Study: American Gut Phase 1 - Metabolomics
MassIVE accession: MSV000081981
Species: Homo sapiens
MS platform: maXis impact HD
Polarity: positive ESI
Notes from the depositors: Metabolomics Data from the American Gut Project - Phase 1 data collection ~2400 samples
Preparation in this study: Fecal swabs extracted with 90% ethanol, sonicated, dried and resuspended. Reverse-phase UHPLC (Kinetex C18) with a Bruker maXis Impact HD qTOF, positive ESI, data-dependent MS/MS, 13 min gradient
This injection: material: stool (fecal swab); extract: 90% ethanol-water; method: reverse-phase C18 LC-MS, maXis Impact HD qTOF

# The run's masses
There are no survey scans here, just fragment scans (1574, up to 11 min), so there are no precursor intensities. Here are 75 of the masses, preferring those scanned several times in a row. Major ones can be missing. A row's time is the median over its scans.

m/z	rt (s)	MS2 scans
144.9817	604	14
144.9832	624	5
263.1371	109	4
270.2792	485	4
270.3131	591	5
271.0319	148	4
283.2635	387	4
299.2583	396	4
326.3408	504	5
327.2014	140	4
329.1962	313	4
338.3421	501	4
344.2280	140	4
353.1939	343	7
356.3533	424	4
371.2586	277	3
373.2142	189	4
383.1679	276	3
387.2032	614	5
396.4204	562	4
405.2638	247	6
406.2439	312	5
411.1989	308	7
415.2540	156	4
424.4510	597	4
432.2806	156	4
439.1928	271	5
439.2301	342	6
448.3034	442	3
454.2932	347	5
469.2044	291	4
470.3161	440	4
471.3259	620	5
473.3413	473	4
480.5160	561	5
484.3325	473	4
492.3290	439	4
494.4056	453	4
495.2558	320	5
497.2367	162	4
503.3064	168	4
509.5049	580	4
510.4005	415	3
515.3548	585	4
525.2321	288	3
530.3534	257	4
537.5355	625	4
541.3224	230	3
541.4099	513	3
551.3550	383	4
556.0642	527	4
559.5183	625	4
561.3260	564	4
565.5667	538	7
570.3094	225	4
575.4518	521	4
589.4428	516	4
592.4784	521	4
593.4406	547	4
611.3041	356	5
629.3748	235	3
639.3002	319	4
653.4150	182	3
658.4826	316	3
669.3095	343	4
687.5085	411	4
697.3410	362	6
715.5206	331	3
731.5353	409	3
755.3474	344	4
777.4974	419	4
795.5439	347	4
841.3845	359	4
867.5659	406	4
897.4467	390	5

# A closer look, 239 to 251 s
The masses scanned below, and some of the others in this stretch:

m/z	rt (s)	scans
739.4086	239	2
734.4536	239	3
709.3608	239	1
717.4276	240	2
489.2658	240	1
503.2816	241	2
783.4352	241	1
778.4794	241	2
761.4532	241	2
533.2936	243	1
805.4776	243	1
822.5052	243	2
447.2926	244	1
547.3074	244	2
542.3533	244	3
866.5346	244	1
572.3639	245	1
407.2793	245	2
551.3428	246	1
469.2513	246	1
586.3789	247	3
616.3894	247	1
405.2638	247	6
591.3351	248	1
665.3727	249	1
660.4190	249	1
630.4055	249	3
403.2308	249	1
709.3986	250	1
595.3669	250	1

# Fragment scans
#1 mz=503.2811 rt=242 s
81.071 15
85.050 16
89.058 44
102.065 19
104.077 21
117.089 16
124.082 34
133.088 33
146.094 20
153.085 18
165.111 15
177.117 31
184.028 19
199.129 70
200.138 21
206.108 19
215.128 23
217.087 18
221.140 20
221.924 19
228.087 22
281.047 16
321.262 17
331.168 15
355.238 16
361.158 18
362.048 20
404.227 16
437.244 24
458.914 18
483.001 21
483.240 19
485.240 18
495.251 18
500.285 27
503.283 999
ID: Ion formula probably C23H44NaO10+. Another ion of the same compound would help confirm this.

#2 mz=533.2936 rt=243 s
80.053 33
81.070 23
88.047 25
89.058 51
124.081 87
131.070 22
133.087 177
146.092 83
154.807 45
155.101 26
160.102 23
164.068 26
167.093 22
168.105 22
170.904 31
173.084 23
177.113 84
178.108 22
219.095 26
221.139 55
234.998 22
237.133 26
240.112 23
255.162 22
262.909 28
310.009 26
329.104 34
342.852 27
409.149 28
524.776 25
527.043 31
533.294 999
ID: Ion formula probably C26H45O11+. This scan alone may not settle the call.

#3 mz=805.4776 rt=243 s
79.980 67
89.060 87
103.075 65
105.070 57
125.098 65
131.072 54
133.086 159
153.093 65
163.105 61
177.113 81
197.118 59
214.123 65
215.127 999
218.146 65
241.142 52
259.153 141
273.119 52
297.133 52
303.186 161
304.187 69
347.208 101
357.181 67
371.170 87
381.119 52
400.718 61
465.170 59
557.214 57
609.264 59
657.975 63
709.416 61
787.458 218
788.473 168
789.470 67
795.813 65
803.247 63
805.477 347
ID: Ion formula probably C37H73O18+. This scan alone may not settle the call. Confidence 0.67.
Ranked candidates for C37H72O18 [M+H]+:
O=C(O)CCCCCCCC(=O)OCCOCCOCCOCCOCCOCCOCCOCCOCCOCCOCCOCCOCCOCCO (in silico) (0.10)
not listed (0.90)
Peak assignments:
89.060: C4H9O2+
103.075: C5H11O2+
105.070: C8H9+
177.113: C8H17O4+
197.118: C11H17O3+
215.127: C11H19O4+
241.142: C13H21O4+
259.153: C13H23O5+
273.119: C9H21O9+
297.133: C15H21O6+
371.170: C18H27O8+
381.119: C18H21O9+
709.416: C31H65O17+ (C6H8O lost)
805.477: C37H73O18+ precursor

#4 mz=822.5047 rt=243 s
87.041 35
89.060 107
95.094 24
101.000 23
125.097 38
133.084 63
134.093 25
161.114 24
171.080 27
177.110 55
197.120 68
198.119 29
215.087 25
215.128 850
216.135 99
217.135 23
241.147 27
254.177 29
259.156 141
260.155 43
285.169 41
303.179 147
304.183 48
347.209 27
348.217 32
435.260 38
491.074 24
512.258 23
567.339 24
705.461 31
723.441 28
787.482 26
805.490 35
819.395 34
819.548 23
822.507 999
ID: Likely formula C37H72O18 ([M+NH4]+, ion C37H76NO18+). Confidence 0.87.
Ranked candidates for C37H72O18 [M+NH4]+:
O=C(O)CCCCCCCC(=O)OCCOCCOCCOCCOCCOCCOCCOCCOCCOCCOCCOCCOCCOCCO (in silico) (0.19)
not listed (0.81)
Peak assignments:
89.060: C4H9O2+
125.097: C8H13O+
215.128: C11H19O4+
259.156: C16H21NO2+•
285.169: C15H25O5+
303.179: C15H27O6+
435.260: C21H39O9+
822.507: C37H76NO18+ precursor

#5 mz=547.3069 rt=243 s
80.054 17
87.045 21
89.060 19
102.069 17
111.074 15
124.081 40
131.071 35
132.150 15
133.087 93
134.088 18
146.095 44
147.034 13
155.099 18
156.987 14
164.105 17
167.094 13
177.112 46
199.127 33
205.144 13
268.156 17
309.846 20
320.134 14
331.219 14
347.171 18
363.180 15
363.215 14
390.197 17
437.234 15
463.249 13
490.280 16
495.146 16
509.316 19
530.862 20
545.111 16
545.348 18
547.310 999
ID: Low-mass fragments fit 146.095 C10H12N+, 132.150 C6H18N3+, 131.071 C6H11O3+, 89.060 C4H9O2+, 87.045 C4H7O2+. Possible markers: 89.060 (polyethylene glycol unit).

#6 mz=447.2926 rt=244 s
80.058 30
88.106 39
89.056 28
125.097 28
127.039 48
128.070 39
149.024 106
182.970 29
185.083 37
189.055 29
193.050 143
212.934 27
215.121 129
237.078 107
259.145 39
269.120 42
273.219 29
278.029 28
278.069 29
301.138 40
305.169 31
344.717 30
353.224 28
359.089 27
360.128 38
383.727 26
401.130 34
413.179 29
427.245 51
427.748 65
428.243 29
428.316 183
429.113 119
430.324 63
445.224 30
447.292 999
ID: Ion formula probably C21H44NaO8+. Another ion of the same compound would help confirm this.

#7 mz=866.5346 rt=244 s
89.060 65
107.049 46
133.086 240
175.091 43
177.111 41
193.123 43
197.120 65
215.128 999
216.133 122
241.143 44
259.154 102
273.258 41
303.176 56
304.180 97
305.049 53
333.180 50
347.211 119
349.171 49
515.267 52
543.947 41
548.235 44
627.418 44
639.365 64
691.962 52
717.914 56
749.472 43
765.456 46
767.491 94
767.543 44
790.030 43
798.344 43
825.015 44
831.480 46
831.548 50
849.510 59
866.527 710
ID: Likely formula C39H76O19 ([M+NH4]+, ion C39H80NO19+). This scan alone may not settle the call. Confidence 0.88.
Ranked candidates for C39H76O19 [M+NH4]+:
O=C(O)CCCCCCCC(=O)OCCOCCOCCOCCOCCOCCOCCOCCOCCOCCOCCOCCOCCOCCOCCO (in silico) (0.17)
not listed (0.83)
Peak assignments:
89.060: C4H9O2+
107.049: C7H7O+
177.111: C8H17O4+
193.123: C12H17O2+
215.128: C11H19O4+
241.143: C13H21O4+
259.154: C13H23O5+
273.258: C20H33+
305.049: C11H13O10+
515.267: C22H43O13+
866.527: C39H80NO19+ precursor

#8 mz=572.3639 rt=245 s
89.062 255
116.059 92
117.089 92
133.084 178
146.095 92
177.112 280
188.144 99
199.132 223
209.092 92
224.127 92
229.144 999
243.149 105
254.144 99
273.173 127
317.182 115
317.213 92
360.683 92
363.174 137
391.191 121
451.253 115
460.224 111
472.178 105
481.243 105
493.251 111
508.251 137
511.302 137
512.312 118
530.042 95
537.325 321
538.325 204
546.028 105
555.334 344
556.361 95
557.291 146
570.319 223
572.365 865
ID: Ion formula probably C26H54NO12+. This scan alone may not settle the call.

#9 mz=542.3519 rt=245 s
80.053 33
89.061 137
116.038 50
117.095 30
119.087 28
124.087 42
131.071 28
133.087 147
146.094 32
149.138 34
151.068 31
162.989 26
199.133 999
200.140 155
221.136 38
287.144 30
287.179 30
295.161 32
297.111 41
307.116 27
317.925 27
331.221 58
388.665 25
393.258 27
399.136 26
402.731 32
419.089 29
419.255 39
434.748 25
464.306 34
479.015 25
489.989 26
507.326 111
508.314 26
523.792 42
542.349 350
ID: Ion formula probably C25H52NO11+. This scan alone may not settle the call. Confidence 0.80.
Peak assignments:
199.133: C11H19O3+
542.349: C25H52NO11+ precursor

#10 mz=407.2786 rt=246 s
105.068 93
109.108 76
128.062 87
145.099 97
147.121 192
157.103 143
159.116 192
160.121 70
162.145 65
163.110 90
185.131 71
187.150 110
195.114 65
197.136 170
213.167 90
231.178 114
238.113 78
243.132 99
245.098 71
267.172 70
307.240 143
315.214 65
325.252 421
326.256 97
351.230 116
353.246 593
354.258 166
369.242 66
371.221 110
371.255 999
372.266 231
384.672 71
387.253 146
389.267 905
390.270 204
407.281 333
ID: The ion is C24H39O5+. This scan alone may not settle the call. Confidence 0.98.
Ranked candidates for C24H38O5 [M+H]+:
3-alpha-7-beta-12-keto, CC(CCC(=O)O)C1CCC2C3C(O)CC4CC(O)CCC4(C)C3CC(=O)C12C (0.06)
3alpha,12beta-Dihydroxy-11-oxo-5beta-cholan-24-oic Acid, CC(CCC(=O)O)C1CCC2C3CCC4CC(O)CCC4(C)C3C(=O)C(O)C12C (0.04)
7-Ketodeoxycholic acid, CC(CCC(=O)O)C1CCC2C3C(=O)CC4CC(O)CCC4(C)C3CC(O)C12C (0.03)
not listed (0.87)
Peak assignments:
159.116: C12H15+
307.240: C23H31+
325.252: C23H33O+
353.246: C24H33O2+ (3 H2O lost)
372.266: C24H36O3+•
389.267: C24H37O4+ (H2O lost)
407.281: C24H39O5+ precursor

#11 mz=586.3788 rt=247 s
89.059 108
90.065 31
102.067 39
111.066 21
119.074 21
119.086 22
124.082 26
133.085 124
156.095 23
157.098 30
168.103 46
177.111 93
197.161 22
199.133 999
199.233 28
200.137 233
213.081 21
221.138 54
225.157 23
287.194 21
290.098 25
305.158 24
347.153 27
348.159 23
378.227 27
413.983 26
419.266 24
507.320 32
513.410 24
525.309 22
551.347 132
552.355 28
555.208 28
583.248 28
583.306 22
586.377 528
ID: Likely formula C27H52O12 ([M+NH4]+, ion C27H56NO12+). This scan alone may not settle the call. Confidence 0.74.
Peak assignments:
89.059: C4H9O2+
177.111: C8H17O4+
199.133: C11H19O3+
221.138: C10H21O5+
586.377: C27H56NO12+ precursor

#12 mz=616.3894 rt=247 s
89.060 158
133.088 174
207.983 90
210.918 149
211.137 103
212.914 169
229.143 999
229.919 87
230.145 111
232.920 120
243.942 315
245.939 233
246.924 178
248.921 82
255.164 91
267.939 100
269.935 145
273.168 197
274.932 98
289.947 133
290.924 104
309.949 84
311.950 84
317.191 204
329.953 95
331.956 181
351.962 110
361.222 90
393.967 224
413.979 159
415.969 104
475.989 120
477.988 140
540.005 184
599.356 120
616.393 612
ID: Ion formula probably C28H58NO13+. This scan alone may not settle the call. Some main peaks are unassigned, so the spectrum may be mixed.

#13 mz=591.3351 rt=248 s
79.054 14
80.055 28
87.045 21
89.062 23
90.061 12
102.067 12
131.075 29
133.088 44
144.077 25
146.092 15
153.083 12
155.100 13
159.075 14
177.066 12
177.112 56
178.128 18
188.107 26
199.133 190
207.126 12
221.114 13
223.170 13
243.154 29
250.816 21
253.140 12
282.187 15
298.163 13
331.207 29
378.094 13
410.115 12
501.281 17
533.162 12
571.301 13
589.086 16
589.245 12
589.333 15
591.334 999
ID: Comes out with scan 11, and together they fit one molecule, C27H52O12, as [M+NH4]+ there and [M+Na]+ here. Without that clue: Low-mass fragments fit 159.075 C6H11N2O3+, 87.045 C4H7O2+, 79.054 C6H7+.

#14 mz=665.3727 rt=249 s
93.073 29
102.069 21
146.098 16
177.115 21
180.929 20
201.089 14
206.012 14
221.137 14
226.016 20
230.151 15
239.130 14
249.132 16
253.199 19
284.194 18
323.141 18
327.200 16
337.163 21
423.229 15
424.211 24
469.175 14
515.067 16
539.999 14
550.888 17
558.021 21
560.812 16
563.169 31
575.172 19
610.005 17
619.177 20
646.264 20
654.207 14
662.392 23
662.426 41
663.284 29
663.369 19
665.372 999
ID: The ion is C30H58NaO14+. Another ion of the same compound would help confirm this.

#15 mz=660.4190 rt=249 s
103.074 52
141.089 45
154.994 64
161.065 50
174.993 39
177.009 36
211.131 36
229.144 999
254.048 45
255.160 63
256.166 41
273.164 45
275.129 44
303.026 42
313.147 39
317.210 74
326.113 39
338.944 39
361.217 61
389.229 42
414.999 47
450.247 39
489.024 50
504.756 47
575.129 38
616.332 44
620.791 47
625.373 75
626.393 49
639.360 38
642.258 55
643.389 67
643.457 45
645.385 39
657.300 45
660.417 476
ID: Likely formula C30H58O14 ([M+NH4]+, ion C30H62NO14+). This scan alone may not settle the call. Confidence 0.88.
Ranked candidates for C30H58O14 [M+NH4]+:
O=C(CCCCCCCCC(=O)OCCOCCOCCOCCOCCO)OCCOCCOCCOCCOCCO (in silico) (0.09)
O=C(O)CCCCCCCCC(=O)OCCOCCOCCOCCOCCOCCOCCOCCOCCOCCO (in silico) (0.04)
not listed (0.87)
Peak assignments:
103.074: C5H11O2+
229.144: C12H21O4+
273.164: C21H21+
275.129: C16H19O4+
317.210: C20H29O3+
361.217: C25H29O2+
643.389: C30H59O14+ (NH3 lost)
660.417: C30H62NO14+ precursor

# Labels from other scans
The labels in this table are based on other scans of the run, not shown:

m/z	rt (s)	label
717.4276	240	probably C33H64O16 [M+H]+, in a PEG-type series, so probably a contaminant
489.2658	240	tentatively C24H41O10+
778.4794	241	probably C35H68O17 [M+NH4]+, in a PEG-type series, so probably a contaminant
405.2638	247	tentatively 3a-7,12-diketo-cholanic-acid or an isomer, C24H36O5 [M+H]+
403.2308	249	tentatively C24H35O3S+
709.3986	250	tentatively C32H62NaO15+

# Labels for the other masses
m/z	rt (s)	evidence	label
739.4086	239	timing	probably [M+Na]+ of the molecule that gives 717.4276 (C33H64O16), in a PEG-type series, so probably a contaminant
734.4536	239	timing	probably [M+NH4]+ of the molecule that gives 717.4276 (C33H64O16), in a PEG-type series, so probably a contaminant
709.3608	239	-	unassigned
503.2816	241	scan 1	tentatively C23H44NaO10+
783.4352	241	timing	probably [M+Na]+ of the molecule that gives 778.4794 (C35H68O17), in a PEG-type series, so probably a contaminant
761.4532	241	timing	probably [M+H]+ of the molecule that gives 778.4794 (C35H68O17), in a PEG-type series, so probably a contaminant
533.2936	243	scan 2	tentatively C26H45O11+
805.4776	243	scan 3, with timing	probably [M+H]+ of the molecule that gives 822.5052 (C37H72O18), in a PEG-type series, so probably a contaminant
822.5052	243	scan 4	probably C37H72O18 [M+NH4]+, in a PEG-type series, so probably a contaminant
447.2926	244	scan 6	tentatively C21H44NaO8+
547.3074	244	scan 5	unassigned
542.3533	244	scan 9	tentatively C25H52NO11+, in a PEG-type series, so probably a contaminant
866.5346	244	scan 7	probably C39H76O19 [M+NH4]+, in a PEG-type series, so probably a contaminant
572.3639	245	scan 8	tentatively C26H54NO12+
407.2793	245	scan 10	probably C24H39O5+
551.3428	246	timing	probably [M+H-H2O]+ of the molecule that gives 586.3789 (C27H52O12), in a PEG-type series, so probably a contaminant
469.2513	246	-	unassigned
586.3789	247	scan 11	probably C27H52O12 [M+NH4]+, in a PEG-type series, so probably a contaminant
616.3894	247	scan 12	tentatively C28H58NO13+ (the spectrum may be mixed)
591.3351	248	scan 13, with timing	probably [M+Na]+ of the molecule that gives 586.3789 (C27H52O12), in a PEG-type series, so probably a contaminant
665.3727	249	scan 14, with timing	probably [M+Na]+ of the molecule that gives 660.4190 (C30H58O14)
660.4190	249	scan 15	probably C30H58O14 [M+NH4]+
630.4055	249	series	likely a PEG-type polymer or detergent, in a series with steps of C2H4O
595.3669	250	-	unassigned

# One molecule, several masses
- At 240 s, 3 masses probably come from one molecule, C33H64O16, in a PEG-type series, so probably a contaminant: 717.4276 [M+H]+, 739.4086 [M+Na]+ and 734.4536 [M+NH4]+.
- At 241 s, 3 masses probably come from one molecule, C35H68O17, in a PEG-type series, so probably a contaminant: 778.4794 [M+NH4]+, 761.4532 [M+H]+ and 783.4352 [M+Na]+.
- At 243 s, 2 masses probably come from one molecule, C37H72O18, in a PEG-type series, so probably a contaminant: 822.5052 [M+NH4]+ and 805.4776 [M+H]+.
- At 247 s, 3 masses probably come from one molecule, C27H52O12, in a PEG-type series, so probably a contaminant: 586.3789 [M+NH4]+, 591.3351 [M+Na]+ and 551.3428 [M+H-H2O]+.
- At 249 s, 2 masses probably come from one molecule, C30H58O14: 660.4190 [M+NH4]+ and 665.3727 [M+Na]+.